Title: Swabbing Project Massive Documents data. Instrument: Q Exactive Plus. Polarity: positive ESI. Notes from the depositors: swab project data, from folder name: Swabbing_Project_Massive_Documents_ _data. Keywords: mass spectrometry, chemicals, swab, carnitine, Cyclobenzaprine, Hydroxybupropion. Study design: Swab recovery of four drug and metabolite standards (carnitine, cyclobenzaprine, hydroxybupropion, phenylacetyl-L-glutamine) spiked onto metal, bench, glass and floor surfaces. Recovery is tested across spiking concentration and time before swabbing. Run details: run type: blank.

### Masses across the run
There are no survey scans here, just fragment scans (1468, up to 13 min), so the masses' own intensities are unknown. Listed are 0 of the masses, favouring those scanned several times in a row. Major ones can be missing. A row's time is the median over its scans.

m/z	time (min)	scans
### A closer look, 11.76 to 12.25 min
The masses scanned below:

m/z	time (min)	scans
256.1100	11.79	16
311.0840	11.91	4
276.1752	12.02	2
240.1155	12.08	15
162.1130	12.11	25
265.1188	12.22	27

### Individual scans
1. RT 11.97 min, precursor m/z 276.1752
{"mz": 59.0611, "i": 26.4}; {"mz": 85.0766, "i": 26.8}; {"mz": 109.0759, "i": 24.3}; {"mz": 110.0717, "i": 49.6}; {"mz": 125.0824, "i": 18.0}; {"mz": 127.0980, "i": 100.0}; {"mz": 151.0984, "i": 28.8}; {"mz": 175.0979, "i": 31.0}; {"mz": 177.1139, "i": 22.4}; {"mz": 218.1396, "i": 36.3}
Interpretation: Fragments with one fitting formula: 85.0766 C4H9N2+, 59.0611 C2H7N2+.

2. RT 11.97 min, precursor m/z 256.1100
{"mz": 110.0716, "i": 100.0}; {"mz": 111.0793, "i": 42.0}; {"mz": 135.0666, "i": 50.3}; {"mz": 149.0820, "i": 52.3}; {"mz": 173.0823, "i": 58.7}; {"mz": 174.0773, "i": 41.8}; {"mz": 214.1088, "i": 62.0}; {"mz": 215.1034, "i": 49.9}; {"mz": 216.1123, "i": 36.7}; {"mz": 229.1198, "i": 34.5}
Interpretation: Likely magnesium adduct ion: MgC18H16+. (p = 0.51)

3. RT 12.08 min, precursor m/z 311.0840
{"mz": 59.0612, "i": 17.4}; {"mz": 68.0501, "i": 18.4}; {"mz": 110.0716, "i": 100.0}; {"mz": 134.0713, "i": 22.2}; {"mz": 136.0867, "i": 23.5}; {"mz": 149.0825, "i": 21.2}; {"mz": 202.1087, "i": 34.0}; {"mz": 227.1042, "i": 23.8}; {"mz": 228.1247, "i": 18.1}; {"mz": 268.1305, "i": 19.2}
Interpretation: Fragments with one fitting formula: 68.0501 C4H6N+, 59.0612 C2H7N2+.

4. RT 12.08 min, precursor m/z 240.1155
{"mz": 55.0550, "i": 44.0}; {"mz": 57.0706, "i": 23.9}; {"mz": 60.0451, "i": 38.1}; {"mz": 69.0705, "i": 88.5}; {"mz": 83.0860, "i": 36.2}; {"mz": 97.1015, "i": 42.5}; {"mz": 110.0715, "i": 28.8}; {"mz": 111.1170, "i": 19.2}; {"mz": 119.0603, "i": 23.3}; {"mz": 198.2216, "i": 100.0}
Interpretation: Likely formula C13H18ClNO ([M+H]+, ion C13H19ClNO+). A better scan would help confirm this. (p = 0.71).
Peaks:
m/z 111.1170 C8H15+
m/z 97.1015 C7H13+
m/z 83.0860 C6H11+
m/z 69.0705 C5H9+
m/z 60.0451 C2H6NO+
m/z 57.0706 C4H9+
m/z 55.0550 C4H7+

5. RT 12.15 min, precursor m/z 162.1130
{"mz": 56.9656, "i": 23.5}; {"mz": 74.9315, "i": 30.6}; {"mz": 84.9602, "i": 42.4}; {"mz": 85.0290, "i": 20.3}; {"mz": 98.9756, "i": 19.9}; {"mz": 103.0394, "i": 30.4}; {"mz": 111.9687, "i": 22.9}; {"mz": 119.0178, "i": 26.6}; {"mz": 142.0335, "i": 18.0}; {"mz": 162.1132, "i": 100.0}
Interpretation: Best ion formula, uncertain: C7H16NO3+. Much of the strong signal is not assigned to this ion.

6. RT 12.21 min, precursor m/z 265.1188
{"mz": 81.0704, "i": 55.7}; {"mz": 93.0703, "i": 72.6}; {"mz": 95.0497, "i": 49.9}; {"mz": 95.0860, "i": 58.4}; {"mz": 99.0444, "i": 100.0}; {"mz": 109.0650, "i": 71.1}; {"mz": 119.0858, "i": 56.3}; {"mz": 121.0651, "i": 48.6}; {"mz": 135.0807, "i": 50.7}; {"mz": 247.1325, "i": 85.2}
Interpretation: Best ion formula, uncertain: C13H17N2O4+. A better scan would help confirm this. (p = 0.83).
Peaks:
m/z 135.0807 C9H11O+
m/z 121.0651 C8H9O+
m/z 119.0858 C9H11+
m/z 109.0650 C7H9O+
m/z 99.0444 C5H7O2+
m/z 95.0860 C7H11+
m/z 95.0497 C6H7O+
m/z 93.0703 C7H9+
m/z 81.0704 C6H9+
Possible structures for C13H16N2O4 [M+H]+ (probability):
0.17 Phenylacetylglutamine, NC(=O)CCC(NC(=O)Cc1ccccc1)C(=O)O
0.83 not listed

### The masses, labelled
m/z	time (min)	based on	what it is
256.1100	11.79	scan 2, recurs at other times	probably a magnesium adduct ion (perhaps background, or a peak's tail)
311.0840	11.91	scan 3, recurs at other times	not assigned (perhaps background, or a peak's tail)
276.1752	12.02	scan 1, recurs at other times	not assigned (perhaps background, or a peak's tail)
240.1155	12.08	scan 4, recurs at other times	probably C13H18ClNO [M+H]+ (perhaps background, or a peak's tail)
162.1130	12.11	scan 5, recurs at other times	tentatively C7H16NO3+ (the spectrum may be mixed) (perhaps background, or a peak's tail)
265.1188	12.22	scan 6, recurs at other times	tentatively C13H17N2O4+ (perhaps background, or a peak's tail)